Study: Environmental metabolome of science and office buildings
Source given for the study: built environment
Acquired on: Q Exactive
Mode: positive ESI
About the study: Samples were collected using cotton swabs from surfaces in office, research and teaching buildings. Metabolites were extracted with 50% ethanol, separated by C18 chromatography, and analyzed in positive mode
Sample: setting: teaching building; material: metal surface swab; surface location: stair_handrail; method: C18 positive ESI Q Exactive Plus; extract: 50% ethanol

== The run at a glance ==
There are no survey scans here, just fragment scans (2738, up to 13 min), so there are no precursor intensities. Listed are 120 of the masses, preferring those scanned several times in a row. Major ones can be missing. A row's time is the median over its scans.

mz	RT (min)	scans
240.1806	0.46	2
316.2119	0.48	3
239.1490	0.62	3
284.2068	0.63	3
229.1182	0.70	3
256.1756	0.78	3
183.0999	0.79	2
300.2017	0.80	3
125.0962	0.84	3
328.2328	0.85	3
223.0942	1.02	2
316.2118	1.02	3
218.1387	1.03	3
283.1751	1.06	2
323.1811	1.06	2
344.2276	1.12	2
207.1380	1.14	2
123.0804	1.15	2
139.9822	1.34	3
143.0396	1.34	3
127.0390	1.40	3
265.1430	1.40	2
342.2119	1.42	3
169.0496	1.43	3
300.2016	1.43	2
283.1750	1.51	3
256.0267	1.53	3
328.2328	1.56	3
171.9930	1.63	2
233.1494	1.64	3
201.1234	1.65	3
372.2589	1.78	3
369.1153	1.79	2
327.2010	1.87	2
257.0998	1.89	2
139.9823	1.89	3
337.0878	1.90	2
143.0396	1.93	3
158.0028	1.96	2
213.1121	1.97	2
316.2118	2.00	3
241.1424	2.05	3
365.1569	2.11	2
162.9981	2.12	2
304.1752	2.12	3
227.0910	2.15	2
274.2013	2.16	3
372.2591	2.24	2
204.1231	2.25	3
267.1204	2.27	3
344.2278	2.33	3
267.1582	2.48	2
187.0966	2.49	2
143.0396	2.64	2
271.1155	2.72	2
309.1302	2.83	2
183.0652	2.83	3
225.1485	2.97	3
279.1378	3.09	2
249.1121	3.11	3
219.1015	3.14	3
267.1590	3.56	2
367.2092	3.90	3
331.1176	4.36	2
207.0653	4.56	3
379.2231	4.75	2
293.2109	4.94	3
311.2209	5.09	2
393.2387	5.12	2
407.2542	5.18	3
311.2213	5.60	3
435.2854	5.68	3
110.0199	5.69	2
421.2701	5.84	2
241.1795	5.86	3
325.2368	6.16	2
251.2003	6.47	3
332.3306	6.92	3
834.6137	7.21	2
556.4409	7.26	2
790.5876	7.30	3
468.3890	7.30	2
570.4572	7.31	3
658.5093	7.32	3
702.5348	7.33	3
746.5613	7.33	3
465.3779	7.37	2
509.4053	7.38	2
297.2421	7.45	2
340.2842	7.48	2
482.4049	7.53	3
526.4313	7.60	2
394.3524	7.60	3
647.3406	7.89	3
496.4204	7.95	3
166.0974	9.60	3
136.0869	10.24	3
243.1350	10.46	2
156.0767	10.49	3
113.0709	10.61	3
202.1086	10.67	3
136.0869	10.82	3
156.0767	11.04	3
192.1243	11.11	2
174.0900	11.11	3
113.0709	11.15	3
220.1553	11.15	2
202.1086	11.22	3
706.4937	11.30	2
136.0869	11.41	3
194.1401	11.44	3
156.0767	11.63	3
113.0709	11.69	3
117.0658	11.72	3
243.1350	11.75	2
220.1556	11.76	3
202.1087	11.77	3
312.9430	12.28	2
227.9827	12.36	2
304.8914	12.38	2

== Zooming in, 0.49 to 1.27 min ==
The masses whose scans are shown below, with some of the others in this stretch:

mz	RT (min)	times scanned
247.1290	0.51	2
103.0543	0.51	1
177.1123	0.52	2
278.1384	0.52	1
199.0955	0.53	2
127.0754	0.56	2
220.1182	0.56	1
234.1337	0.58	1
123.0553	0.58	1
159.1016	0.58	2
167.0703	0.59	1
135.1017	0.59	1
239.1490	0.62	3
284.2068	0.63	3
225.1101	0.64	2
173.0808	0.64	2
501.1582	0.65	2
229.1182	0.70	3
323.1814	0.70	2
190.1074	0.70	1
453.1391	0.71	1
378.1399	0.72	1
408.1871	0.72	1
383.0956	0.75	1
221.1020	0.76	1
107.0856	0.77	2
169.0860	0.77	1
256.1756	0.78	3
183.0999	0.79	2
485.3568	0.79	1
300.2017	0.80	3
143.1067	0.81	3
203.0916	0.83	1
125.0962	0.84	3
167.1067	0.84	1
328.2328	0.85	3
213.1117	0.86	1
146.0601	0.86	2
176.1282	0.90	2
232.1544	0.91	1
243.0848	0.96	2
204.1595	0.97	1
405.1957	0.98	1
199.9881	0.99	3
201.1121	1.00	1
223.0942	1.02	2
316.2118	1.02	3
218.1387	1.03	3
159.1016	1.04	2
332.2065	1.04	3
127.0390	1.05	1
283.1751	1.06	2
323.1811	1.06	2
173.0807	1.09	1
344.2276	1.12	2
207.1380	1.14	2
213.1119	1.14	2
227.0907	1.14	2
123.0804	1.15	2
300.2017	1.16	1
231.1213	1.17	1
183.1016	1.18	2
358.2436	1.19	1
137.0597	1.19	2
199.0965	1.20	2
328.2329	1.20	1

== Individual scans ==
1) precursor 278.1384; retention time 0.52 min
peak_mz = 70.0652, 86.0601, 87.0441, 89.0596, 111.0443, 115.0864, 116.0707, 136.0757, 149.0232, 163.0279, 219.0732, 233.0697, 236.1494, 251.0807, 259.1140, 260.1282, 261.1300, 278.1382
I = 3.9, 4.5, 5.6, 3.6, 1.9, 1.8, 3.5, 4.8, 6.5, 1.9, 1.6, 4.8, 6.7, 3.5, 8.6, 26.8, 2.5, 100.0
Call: The ion is C15H20NO4+. Confidence 0.92.
Peaks: m/z 70.0652 C4H8N+; m/z 86.0601 C4H8NO+; m/z 87.0441 C4H7O2+; m/z 111.0443 C6H7O2+; m/z 116.0707 C5H10NO2+; m/z 136.0757 C8H10NO+; m/z 149.0232 C8H5O3+; m/z 260.1282 C15H18NO3+ loss of H2O; m/z 278.1382 precursor

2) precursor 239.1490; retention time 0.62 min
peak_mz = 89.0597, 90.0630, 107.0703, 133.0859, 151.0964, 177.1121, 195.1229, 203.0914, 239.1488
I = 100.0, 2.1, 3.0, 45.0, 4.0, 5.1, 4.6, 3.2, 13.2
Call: The ion is C10H23O6+. Possibly formed in the source. Confidence 1.00.
Peaks: m/z 89.0597 C4H9O2+; m/z 133.0859 C6H13O3+; m/z 151.0964 C6H15O4+ loss of C4H8O2; m/z 177.1121 C8H17O4+ loss of C2H6O2; m/z 195.1229 C8H19O5+ loss of C2H4O; m/z 239.1488 precursor

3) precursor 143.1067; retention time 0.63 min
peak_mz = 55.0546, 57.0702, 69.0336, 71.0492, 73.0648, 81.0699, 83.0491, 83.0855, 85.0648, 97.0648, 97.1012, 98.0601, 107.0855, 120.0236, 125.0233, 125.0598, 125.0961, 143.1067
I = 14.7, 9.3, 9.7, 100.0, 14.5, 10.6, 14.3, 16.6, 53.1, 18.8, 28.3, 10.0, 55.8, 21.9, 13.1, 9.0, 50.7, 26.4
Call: The ion is C8H15O2+. Confidence 1.00.
Peaks: m/z 55.0546 C4H7+ loss of C4H8O2; m/z 57.0702 C4H9+ loss of C4H6O2; m/z 69.0336 C4H5O+ loss of C4H10O; m/z 71.0492 C4H7O+ loss of C4H8O; m/z 73.0648 C4H9O+ loss of C4H6O; m/z 81.0699 C6H9+ loss of C2H6O2; m/z 83.0491 C5H7O+ loss of C3H8O; m/z 83.0855 C6H11+ loss of C2H4O2; m/z 85.0648 C5H9O+ loss of C3H6O; m/z 97.0648 C6H9O+ loss of C2H6O; m/z 97.1012 C7H13+ loss of CH2O2; m/z 107.0855 C8H11+ loss of 2 H2O; m/z 125.0961 C8H13O+ loss of H2O; m/z 143.1067 precursor

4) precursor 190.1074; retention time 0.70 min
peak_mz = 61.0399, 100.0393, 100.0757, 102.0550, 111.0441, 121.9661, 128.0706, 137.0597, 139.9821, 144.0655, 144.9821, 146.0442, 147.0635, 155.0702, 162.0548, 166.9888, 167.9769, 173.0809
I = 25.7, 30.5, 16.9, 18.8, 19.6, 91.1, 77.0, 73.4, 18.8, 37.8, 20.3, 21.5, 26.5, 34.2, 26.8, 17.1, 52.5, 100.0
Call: The ion is C8H16NO4+. Confidence 1.00.
Peaks: m/z 111.0441 C6H7O2+; m/z 137.0597 C8H9O2+ loss of 2 H2O + NH3; m/z 155.0702 C8H11O3+ loss of H2O + NH3; m/z 173.0809 C8H13O4+ loss of NH3

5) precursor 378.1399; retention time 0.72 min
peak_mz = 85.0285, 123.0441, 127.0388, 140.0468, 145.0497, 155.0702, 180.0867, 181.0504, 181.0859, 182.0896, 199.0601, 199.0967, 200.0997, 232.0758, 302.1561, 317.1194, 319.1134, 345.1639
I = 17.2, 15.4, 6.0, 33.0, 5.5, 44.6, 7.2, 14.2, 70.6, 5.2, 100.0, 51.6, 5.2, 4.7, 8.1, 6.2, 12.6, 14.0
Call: [M+NH4]+ of C15H20O10: Glucosyringic acid, COc1cc(C(=O)O)cc(OC)c1OC1OC(CO)C(O)C(O)C1O, or an isomer much like it. Confidence 0.92. Likely class: Tannins.
Structure candidates for C15H20O10 [M+NH4]+, most likely first: Glucosyringic acid, COc1cc(C(=O)O)cc(OC)c1OC1OC(CO)C(O)C(O)C1O: 34%; Benzoic acid + 1O, 2MeO, O-Hex, COc1cc(C(=O)OC2OC(CO)C(O)C(O)C2O)cc(OC)c1O: 18%; other: 48%
Peaks: m/z 85.0285 C4H5O2+; m/z 123.0441 C7H7O2+; m/z 127.0388 C6H7O3+; m/z 140.0468 C7H8O3+•; m/z 145.0497 C6H9O4+; m/z 155.0702 C8H11O3+; m/z 180.0867 C6H14NO5+; m/z 181.0504 C9H9O4+; m/z 181.0859 C10H13O3+; m/z 199.0601 C9H11O5+; m/z 199.0967 C10H15O4+

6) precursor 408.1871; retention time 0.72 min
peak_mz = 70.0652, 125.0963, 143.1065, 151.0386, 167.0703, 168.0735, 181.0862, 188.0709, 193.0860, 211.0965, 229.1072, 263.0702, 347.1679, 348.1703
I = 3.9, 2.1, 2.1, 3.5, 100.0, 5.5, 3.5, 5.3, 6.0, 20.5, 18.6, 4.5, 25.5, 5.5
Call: C17H30NO10+; most likely C17H26O10 as [M+NH4]+. No structure assigned. Confidence 0.95.
Structure candidates for C17H26O10 [M+NH4]+, most likely first: COc1cc(CC(O)CO)cc(OC)c1OC1OC(CO)C(O)C(O)C1O: 52%; Todatriol glucoside, COc1cc(CC(O)COC2OC(CO)C(O)C(O)C2O)cc(O)c1OC: 10%; COc1cc(CC(O)COC2OC(CO)C(O)C(O)C2O)cc(OC)c1O: 6%; other: 32%
Peaks: m/z 167.0703 C9H11O3+; m/z 188.0709 C11H10NO2+; m/z 193.0860 C11H13O3+; m/z 211.0965 C11H15O4+; m/z 229.1072 C11H17O5+

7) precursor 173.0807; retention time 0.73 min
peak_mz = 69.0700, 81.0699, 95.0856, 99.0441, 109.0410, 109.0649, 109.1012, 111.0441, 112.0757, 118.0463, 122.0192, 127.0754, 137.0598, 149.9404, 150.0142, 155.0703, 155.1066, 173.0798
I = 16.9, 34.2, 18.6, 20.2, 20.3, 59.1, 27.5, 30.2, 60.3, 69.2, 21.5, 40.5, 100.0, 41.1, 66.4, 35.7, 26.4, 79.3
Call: The ion is C8H13O4+. Possibly formed in the source. Confidence 0.99.
Peaks: m/z 69.0700 C5H9+; m/z 81.0699 C6H9+ loss of C2H4O4; m/z 95.0856 C7H11+ loss of CH2O4; m/z 99.0441 C5H7O2+ loss of C3H6O2; m/z 109.0649 C7H9O+ loss of CH2O2 + H2O; m/z 111.0441 C6H7O2+ loss of C2H6O2; m/z 127.0754 C7H11O2+ loss of CH2O2; m/z 137.0598 C8H9O2+ loss of 2 H2O; m/z 155.0703 C8H11O3+ loss of H2O; m/z 173.0798 precursor

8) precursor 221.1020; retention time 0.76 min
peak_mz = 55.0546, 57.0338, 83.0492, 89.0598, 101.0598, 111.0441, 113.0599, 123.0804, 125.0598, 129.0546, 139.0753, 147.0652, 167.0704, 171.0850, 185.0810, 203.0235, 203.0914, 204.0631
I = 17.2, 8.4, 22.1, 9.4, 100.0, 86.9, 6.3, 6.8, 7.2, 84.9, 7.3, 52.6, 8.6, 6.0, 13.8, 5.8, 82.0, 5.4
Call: The ion is C9H17O6+. Confidence 1.00.
Peaks: m/z 55.0546 C4H7+; m/z 57.0338 C3H5O+; m/z 83.0492 C5H7O+; m/z 89.0598 C4H9O2+; m/z 101.0598 C5H9O2+; m/z 111.0441 C6H7O2+; m/z 113.0599 C6H9O2+; m/z 123.0804 C8H11O+; m/z 125.0598 C7H9O2+; m/z 129.0546 C6H9O3+ loss of C3H8O3; m/z 139.0753 C8H11O2+; m/z 147.0652 C6H11O4+ loss of C3H6O2; m/z 167.0704 C9H11O3+ loss of 3 H2O; m/z 185.0810 C9H13O4+ loss of 2 H2O; m/z 203.0914 C9H15O5+ loss of H2O

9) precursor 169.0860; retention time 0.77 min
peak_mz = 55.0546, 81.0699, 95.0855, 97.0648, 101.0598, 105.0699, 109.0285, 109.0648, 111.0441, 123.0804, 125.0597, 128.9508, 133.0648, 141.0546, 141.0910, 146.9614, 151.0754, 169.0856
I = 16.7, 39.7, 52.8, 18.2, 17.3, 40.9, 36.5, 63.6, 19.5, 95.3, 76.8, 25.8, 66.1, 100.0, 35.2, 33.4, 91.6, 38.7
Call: The ion is C9H13O3+. Confidence 0.99.
Peaks: m/z 55.0546 C4H7+; m/z 81.0699 C6H9+ loss of C3H4O3; m/z 95.0855 C7H11+ loss of C2H2O3; m/z 97.0648 C6H9O+ loss of C3H4O2; m/z 101.0598 C5H9O2+ loss of C4H4O; m/z 105.0699 C8H9+ loss of CH2O2 + H2O; m/z 109.0285 C6H5O2+ loss of C3H8O; m/z 109.0648 C7H9O+ loss of C2H4O2; m/z 111.0441 C6H7O2+ loss of C3H6O; m/z 123.0804 C8H11O+ loss of CH2O2; m/z 125.0597 C7H9O2+ loss of C2H4O; m/z 133.0648 C9H9O+ loss of 2 H2O; m/z 141.0546 C7H9O3+ loss of C2H4; m/z 141.0910 C8H13O2+ loss of CO; m/z 151.0754 C9H11O2+ loss of H2O; m/z 169.0856 precursor

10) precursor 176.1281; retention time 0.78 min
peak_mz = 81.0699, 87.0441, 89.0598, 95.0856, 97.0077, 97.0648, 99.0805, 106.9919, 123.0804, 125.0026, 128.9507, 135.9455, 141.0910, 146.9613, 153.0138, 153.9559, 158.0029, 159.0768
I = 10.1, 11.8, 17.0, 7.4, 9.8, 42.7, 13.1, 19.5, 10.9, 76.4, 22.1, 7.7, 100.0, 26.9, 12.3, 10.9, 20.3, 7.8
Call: C8H18NO3+; most likely C8H14O3 as [M+NH4]+. No structure assigned. Confidence 0.94.
Peaks: m/z 81.0699 C6H9+; m/z 87.0441 C4H7O2+ loss of C4H11NO; m/z 89.0598 C4H9O2+ loss of C4H9NO; m/z 95.0856 C7H11+; m/z 97.0648 C6H9O+; m/z 99.0805 C6H11O+ loss of C2H7NO2; m/z 123.0804 C8H11O+ loss of 2 H2O + NH3; m/z 141.0910 C8H13O2+ loss of H2O + NH3

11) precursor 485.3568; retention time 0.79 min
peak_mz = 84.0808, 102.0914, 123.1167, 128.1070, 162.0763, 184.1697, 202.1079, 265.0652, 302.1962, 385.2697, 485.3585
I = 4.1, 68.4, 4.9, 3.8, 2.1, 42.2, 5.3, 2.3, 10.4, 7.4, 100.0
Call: C26H49N2O6+; most likely C26H48N2O6 as [M+H]+. No structure assigned. Confidence 0.98. Likely class: Piperidines.
Structure candidates for C26H48N2O6 [M+H]+, most likely first: CC1(C)CC(OC(=O)CCC(=O)OC2CC(C)(C)N(CCO)C(C)(C)C2)CC(C)(C)N1CCO: 49%; CCON1C(C)(C)CC(OC(=O)CCC(=O)OC2CC(C)(C)N(OCC)C(C)(C)C2)CC1(C)C: 5%; other: 46%
Peaks: m/z 84.0808 C5H10N+; m/z 102.0914 C5H12NO+; m/z 123.1167 C9H15+; m/z 128.1070 C7H14NO+; m/z 184.1697 C11H22NO+; m/z 202.1079 C9H16NO4+; m/z 302.1962 C15H28NO5+; m/z 385.2697 C20H37N2O5+; m/z 485.3585 precursor

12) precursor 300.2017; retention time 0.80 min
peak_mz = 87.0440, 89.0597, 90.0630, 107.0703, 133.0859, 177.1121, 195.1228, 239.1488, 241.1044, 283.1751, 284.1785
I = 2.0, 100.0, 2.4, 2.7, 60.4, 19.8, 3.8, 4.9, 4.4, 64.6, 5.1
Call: C12H26O7, seen as [M+NH4]+; assigned to Hexaethylene glycol, OCCOCCOCCOCCOCCOCCO. Confidence 0.94. Likely class: Organooxygen compounds.
Structure candidates for C12H26O7 [M+NH4]+, most likely first: Hexaethylene glycol, OCCOCCOCCOCCOCCOCCO: 94%; other: 6%
Peaks: m/z 89.0597 C4H9O2+ from *CCOCCO; m/z 133.0859 C6H13O3+ from *CCOCCOCCO; m/z 239.1488 C10H23O6+ from *OCCOCCOCCOCCOCCO; m/z 283.1751 C12H27O7+ loss of NH3

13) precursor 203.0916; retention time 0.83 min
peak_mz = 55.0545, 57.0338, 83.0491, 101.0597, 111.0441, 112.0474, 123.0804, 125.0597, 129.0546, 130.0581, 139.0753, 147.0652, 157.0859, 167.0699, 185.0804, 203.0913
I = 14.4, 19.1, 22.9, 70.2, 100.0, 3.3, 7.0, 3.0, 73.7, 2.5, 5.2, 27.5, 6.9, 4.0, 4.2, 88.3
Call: C9H15O5+; most likely C9H14O5 as [M+H]+. No structure assigned. Confidence 0.71.
Structure candidates, most likely first: 6-(2,3-dihydroxypropoxy)-6-oxohexanoic acid, O=C(O)CCCCC(=O)OCC(O)CO as [M+H-H2O]+: 9%; 6-(oxiran-2-ylmethoxy)-6-oxohexanoic acid, O=C(O)CCCCC(=O)OCC1CO1 as [M+H]+: 3%; O=C1CCCCC(=O)OCC(O)CO1 as [M+H]+ (in silico): 3%; other: 85%
Peaks: m/z 55.0545 C4H7+; m/z 57.0338 C3H5O+; m/z 83.0491 C5H7O+; m/z 101.0597 C5H9O2+; m/z 111.0441 C6H7O2+ loss of C3H8O3; m/z 123.0804 C8H11O+ loss of CH4O4; m/z 129.0546 C6H9O3+ loss of C3H6O2; m/z 139.0753 C8H11O2+ loss of CH2O2 + H2O; m/z 147.0652 C6H11O4+ loss of C3H4O; m/z 157.0859 C8H13O3+ loss of CH2O2; m/z 167.0699 C9H11O3+ loss of 2 H2O; m/z 185.0804 C9H13O4+ loss of H2O; m/z 203.0913 precursor

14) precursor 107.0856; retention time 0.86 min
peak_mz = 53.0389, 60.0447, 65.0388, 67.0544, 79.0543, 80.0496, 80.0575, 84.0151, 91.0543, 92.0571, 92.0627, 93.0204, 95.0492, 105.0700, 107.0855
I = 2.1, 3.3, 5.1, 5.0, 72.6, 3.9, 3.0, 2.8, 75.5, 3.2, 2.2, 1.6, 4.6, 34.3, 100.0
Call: The ion is C8H11+. Possibly formed in the source. Confidence 1.00.
Peaks: m/z 65.0388 C5H5+ loss of C3H6; m/z 67.0544 C5H7+ loss of C3H4; m/z 79.0543 C6H7+ loss of C2H4; m/z 91.0543 C7H7+ loss of CH4; m/z 107.0855 precursor

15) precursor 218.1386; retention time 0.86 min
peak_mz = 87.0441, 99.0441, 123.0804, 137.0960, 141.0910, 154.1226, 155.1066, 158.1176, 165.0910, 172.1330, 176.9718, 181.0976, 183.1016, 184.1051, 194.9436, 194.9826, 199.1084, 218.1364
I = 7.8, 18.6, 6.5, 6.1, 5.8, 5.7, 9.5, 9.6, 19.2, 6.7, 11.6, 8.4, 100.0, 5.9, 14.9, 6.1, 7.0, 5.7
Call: The ion is C10H20NO4+. Confidence 1.00.
Peaks: m/z 87.0441 C4H7O2+; m/z 99.0441 C5H7O2+; m/z 123.0804 C8H11O+; m/z 137.0960 C9H13O+; m/z 141.0910 C8H13O2+ loss of C2H7NO2; m/z 154.1226 C9H16NO+ loss of CH2O2 + H2O; m/z 155.1066 C9H15O2+ loss of CH5NO2; m/z 158.1176 C8H16NO2+ loss of C2H4O2; m/z 165.0910 C10H13O2+ loss of 2 H2O + NH3; m/z 172.1330 C9H18NO2+ loss of CH2O2; m/z 183.1016 C10H15O3+ loss of H2O + NH3; m/z 218.1364 precursor

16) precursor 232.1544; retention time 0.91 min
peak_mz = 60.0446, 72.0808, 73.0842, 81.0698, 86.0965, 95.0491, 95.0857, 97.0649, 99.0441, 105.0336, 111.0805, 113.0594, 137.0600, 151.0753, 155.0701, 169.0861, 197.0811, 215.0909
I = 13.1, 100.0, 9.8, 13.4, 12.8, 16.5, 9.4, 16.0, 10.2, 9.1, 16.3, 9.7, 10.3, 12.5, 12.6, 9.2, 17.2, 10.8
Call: The ion is C11H22NO4+. Confidence 0.90.
Peaks: m/z 81.0698 C6H9+; m/z 95.0491 C6H7O+; m/z 95.0857 C7H11+; m/z 97.0649 C6H9O+; m/z 99.0441 C5H7O2+; m/z 105.0336 C7H5O+; m/z 111.0805 C7H11O+; m/z 113.0594 C6H9O2+; m/z 137.0600 C8H9O2+; m/z 151.0753 C9H11O2+; m/z 155.0701 C8H11O3+; m/z 169.0861 C9H13O3+

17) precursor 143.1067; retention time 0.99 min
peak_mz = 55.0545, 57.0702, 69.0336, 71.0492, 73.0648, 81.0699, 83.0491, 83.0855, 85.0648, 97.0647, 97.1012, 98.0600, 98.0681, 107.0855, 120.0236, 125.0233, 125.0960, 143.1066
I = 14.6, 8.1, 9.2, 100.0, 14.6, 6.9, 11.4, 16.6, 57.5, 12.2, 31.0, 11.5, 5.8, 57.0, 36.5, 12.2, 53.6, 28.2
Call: The ion is C8H15O2+. Confidence 1.00.
Peaks: m/z 55.0545 C4H7+ loss of C4H8O2; m/z 57.0702 C4H9+ loss of C4H6O2; m/z 69.0336 C4H5O+ loss of C4H10O; m/z 71.0492 C4H7O+ loss of C4H8O; m/z 73.0648 C4H9O+ loss of C4H6O; m/z 81.0699 C6H9+ loss of C2H6O2; m/z 83.0491 C5H7O+ loss of C3H8O; m/z 83.0855 C6H11+ loss of C2H4O2; m/z 85.0648 C5H9O+ loss of C3H6O; m/z 97.0647 C6H9O+ loss of C2H6O; m/z 97.1012 C7H13+ loss of CH2O2; m/z 107.0855 C8H11+ loss of 2 H2O; m/z 125.0960 C8H13O+ loss of H2O; m/z 143.1066 precursor

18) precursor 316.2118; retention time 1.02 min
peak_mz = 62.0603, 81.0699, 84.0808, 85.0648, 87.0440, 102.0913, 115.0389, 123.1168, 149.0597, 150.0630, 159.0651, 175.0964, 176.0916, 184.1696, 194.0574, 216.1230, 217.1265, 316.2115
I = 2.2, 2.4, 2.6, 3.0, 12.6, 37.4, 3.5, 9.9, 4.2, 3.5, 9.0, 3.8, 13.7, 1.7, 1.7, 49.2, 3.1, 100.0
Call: C16H30NO5+; most likely C16H29NO5 as [M+H]+. No structure assigned. Confidence 0.98.
Structure candidates for C16H29NO5 [M+H]+, most likely first: COC(=O)CCC(=O)OCCN1C(C)(C)CC(O)CC1(C)C: 49%; C=C(CC(=O)OC)OOCCN1C(C)(C)CC(O)CC1(C)C: 6%; COC(=O)CCC(=O)OCCN1C(C)(C)CCC(O)C1(C)C: 3%; other: 42%
Peaks: m/z 62.0603 C2H8NO+; m/z 81.0699 C6H9+; m/z 84.0808 C5H10N+; m/z 85.0648 C5H9O+; m/z 87.0440 C4H7O2+; m/z 102.0913 C5H12NO+; m/z 115.0389 C5H7O3+; m/z 123.1168 C9H15+; m/z 149.0597 C9H9O2+; m/z 159.0651 C7H11O4+; m/z 175.0964 C8H15O4+; m/z 176.0916 C7H14NO4+; m/z 216.1230 C10H18NO4+; m/z 316.2115 precursor

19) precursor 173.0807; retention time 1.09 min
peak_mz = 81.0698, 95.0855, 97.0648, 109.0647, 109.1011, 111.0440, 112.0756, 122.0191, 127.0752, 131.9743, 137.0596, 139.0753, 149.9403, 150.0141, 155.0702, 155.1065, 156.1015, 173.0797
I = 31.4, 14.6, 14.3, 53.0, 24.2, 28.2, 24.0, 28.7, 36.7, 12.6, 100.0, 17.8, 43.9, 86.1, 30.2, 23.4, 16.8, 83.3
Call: The ion is C8H13O4+. Confidence 0.99.
Peaks: m/z 81.0698 C6H9+ loss of C2H4O4; m/z 95.0855 C7H11+ loss of CH2O4; m/z 97.0648 C6H9O+ loss of C2H4O3; m/z 109.0647 C7H9O+ loss of CH2O2 + H2O; m/z 111.0440 C6H7O2+ loss of C2H6O2; m/z 127.0752 C7H11O2+ loss of CH2O2; m/z 137.0596 C8H9O2+ loss of 2 H2O; m/z 155.0702 C8H11O3+ loss of H2O; m/z 173.0797 precursor

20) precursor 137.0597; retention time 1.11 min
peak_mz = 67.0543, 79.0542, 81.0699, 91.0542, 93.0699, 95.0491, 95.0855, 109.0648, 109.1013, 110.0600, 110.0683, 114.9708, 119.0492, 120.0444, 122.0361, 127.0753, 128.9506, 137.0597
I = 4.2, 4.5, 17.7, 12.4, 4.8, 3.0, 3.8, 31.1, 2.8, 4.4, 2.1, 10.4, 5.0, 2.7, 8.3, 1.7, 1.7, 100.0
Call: Ion formula probably C8H9O2+. Confidence 0.89.
Peaks: m/z 67.0543 C5H7+ loss of C3H2O2; m/z 79.0542 C6H7+ loss of C2H2O2; m/z 81.0699 C6H9+ loss of C2O2; m/z 91.0542 C7H7+ loss of CH2O2; m/z 93.0699 C7H9+ loss of CO2; m/z 95.0491 C6H7O+ loss of C2H2O; m/z 109.0648 C7H9O+ loss of CO; m/z 119.0492 C8H7O+ loss of H2O; m/z 122.0361 C7H6O2+•; m/z 137.0597 precursor

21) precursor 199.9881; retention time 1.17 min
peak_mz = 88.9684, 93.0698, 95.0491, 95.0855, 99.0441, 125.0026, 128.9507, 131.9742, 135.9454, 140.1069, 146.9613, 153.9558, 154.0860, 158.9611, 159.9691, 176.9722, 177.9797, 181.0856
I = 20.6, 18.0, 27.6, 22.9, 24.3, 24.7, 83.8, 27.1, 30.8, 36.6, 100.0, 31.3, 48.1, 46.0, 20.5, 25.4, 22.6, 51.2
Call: Reads as iron adduct ion (FeC5H8N2O3+). Confidence 0.94.

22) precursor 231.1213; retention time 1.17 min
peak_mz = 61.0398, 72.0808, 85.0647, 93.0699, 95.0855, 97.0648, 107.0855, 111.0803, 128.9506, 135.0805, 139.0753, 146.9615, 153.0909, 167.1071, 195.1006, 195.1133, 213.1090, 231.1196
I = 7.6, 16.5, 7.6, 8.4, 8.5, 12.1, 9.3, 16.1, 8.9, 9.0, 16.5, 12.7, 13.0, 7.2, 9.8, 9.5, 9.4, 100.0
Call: Neutral losses: 2 H2O to 195.1006, C6H10O4 to 85.0647. By mass alone: 167.1071 C10H15O2+, 111.0803 C7H11O+, 107.0855 C8H11+, 97.0648 C6H9O+, 95.0855 C7H11+, 93.0699 C7H9+, 85.0647 C5H9O+, 72.0808 C4H10N+.

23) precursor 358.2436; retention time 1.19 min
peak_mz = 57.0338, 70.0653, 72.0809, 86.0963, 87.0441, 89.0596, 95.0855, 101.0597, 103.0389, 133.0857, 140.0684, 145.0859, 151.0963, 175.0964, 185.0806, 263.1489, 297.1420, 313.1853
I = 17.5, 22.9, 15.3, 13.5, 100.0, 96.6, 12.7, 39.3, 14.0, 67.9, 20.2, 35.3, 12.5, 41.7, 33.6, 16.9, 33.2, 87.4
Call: Ion formula probably C15H36NO8+. Confidence 0.59.
Peaks: m/z 57.0338 C3H5O+; m/z 87.0441 C4H7O2+; m/z 89.0596 C4H9O2+; m/z 95.0855 C7H11+; m/z 101.0597 C5H9O2+; m/z 103.0389 C4H7O3+; m/z 133.0857 C6H13O3+; m/z 145.0859 C7H13O3+; m/z 151.0963 C6H15O4+; m/z 175.0964 C8H15O4+; m/z 185.0806 C9H13O4+; m/z 263.1489 C12H23O6+; m/z 313.1853 C13H29O8+ loss of C2H7N

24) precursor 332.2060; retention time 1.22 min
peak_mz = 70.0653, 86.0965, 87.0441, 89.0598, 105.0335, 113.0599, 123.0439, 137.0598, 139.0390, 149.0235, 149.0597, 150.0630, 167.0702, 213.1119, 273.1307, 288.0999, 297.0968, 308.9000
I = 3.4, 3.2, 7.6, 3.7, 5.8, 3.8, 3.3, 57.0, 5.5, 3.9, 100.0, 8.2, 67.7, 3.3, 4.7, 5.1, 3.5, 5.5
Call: Ion formula probably C16H30NO6+. A better scan would help confirm this. Confidence 0.70.
Peaks: m/z 87.0441 C4H7O2+; m/z 105.0335 C7H5O+; m/z 137.0598 C8H9O2+; m/z 139.0390 C7H7O3+; m/z 149.0597 C9H9O2+; m/z 167.0702 C9H11O3+

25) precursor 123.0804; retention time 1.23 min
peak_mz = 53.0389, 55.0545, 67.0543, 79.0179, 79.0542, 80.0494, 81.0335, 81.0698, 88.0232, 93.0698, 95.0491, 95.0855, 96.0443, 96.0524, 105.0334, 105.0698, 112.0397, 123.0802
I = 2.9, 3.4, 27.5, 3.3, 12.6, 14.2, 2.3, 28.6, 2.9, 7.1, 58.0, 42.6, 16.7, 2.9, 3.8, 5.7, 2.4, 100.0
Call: C8H11O+; most likely C8H10O as [M+H]+. No structure assigned. Confidence 0.85.
Structure candidates for C8H10O [M+H]+, most likely first: 4-Ethylphenol, CCc1ccc(O)cc1: 6%; 2-Phenylethanol, OCCc1ccccc1: 3%; 2-Ethylphenol, CCc1ccccc1O: 3%; other: 88%
Peaks: m/z 53.0389 C4H5+ loss of C4H6O; m/z 55.0545 C4H7+ loss of C4H4O; m/z 67.0543 C5H7+ loss of C3H4O; m/z 79.0179 C5H3O+ loss of C3H8; m/z 79.0542 C6H7+ loss of C2H4O; m/z 81.0698 C6H9+ loss of C2H2O; m/z 93.0698 C7H9+ loss of CH2O; m/z 95.0491 C6H7O+ loss of C2H4; m/z 95.0855 C7H11+ loss of CO; m/z 105.0698 C8H9+ loss of H2O; m/z 123.0802 precursor

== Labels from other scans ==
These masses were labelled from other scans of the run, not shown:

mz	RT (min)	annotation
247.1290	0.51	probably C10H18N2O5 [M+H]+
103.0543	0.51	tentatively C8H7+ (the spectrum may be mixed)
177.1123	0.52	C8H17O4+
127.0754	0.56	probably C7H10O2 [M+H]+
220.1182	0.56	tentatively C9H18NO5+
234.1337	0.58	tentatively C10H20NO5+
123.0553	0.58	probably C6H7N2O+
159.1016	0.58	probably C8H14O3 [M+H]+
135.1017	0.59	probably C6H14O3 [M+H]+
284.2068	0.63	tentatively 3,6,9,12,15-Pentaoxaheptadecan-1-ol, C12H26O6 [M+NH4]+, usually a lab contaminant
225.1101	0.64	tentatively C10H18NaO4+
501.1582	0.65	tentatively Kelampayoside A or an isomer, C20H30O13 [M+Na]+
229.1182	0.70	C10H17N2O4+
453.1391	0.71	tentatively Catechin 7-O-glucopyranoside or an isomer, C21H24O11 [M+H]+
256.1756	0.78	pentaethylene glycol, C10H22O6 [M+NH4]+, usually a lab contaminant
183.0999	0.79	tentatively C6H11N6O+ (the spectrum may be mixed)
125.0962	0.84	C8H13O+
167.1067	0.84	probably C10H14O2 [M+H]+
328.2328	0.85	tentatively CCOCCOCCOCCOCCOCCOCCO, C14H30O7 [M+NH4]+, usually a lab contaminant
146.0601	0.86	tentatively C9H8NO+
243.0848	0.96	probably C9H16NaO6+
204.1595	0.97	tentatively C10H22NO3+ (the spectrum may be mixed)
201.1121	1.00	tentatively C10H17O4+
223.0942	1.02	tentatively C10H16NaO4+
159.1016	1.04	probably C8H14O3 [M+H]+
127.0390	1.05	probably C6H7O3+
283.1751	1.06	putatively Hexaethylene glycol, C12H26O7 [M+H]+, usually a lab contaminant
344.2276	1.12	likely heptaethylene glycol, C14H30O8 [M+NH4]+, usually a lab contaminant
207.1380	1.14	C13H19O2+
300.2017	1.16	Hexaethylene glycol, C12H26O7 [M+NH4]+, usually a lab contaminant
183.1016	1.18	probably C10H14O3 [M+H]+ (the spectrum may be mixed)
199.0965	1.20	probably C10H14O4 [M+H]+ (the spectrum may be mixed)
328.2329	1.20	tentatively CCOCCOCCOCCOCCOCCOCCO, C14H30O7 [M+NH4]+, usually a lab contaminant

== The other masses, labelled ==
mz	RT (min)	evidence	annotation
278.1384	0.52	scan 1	C15H20NO4+
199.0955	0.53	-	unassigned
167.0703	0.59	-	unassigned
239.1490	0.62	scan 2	C10H23O6+
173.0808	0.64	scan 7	C8H13O4+
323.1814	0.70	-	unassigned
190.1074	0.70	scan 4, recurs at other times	C8H16NO4+ (perhaps background, or a peak's tail)
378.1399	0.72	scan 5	Glucosyringic acid or an isomer, C15H20O10 [M+NH4]+
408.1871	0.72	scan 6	probably C17H26O10 [M+NH4]+
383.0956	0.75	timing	probably [M+Na]+ of the molecule that gives 378.1399 (Glucosyringic acid or an isomer)
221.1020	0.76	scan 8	C9H17O6+
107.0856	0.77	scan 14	C8H11+
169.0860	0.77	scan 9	C9H13O3+
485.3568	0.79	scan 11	probably C26H48N2O6 [M+H]+
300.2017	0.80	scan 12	Hexaethylene glycol, C12H26O7 [M+NH4]+, usually a lab contaminant
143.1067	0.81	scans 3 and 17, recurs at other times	C8H15O2+ (perhaps background, or a peak's tail)
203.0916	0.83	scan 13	probably C9H14O5 [M+H]+
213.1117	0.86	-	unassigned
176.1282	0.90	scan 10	probably C8H14O3 [M+NH4]+
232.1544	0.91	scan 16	C11H22NO4+
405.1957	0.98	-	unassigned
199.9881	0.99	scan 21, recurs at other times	probably an iron adduct ion (perhaps background, or a peak's tail)
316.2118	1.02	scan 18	probably C16H29NO5 [M+H]+
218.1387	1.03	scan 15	C10H20NO4+
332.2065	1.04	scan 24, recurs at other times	tentatively C16H30NO6+ (perhaps background, or a peak's tail)
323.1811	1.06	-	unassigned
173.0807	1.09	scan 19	C8H13O4+
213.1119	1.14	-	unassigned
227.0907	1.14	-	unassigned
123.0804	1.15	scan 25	probably C8H10O [M+H]+
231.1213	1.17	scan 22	unassigned
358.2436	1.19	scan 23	tentatively C15H36NO8+
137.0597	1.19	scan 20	tentatively C8H9O2+

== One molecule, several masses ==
- At 0.72 min, 2 masses probably come from one molecule, Glucosyringic acid or an isomer (C15H20O10): 378.1399 [M+NH4]+ and 383.0956 [M+Na]+.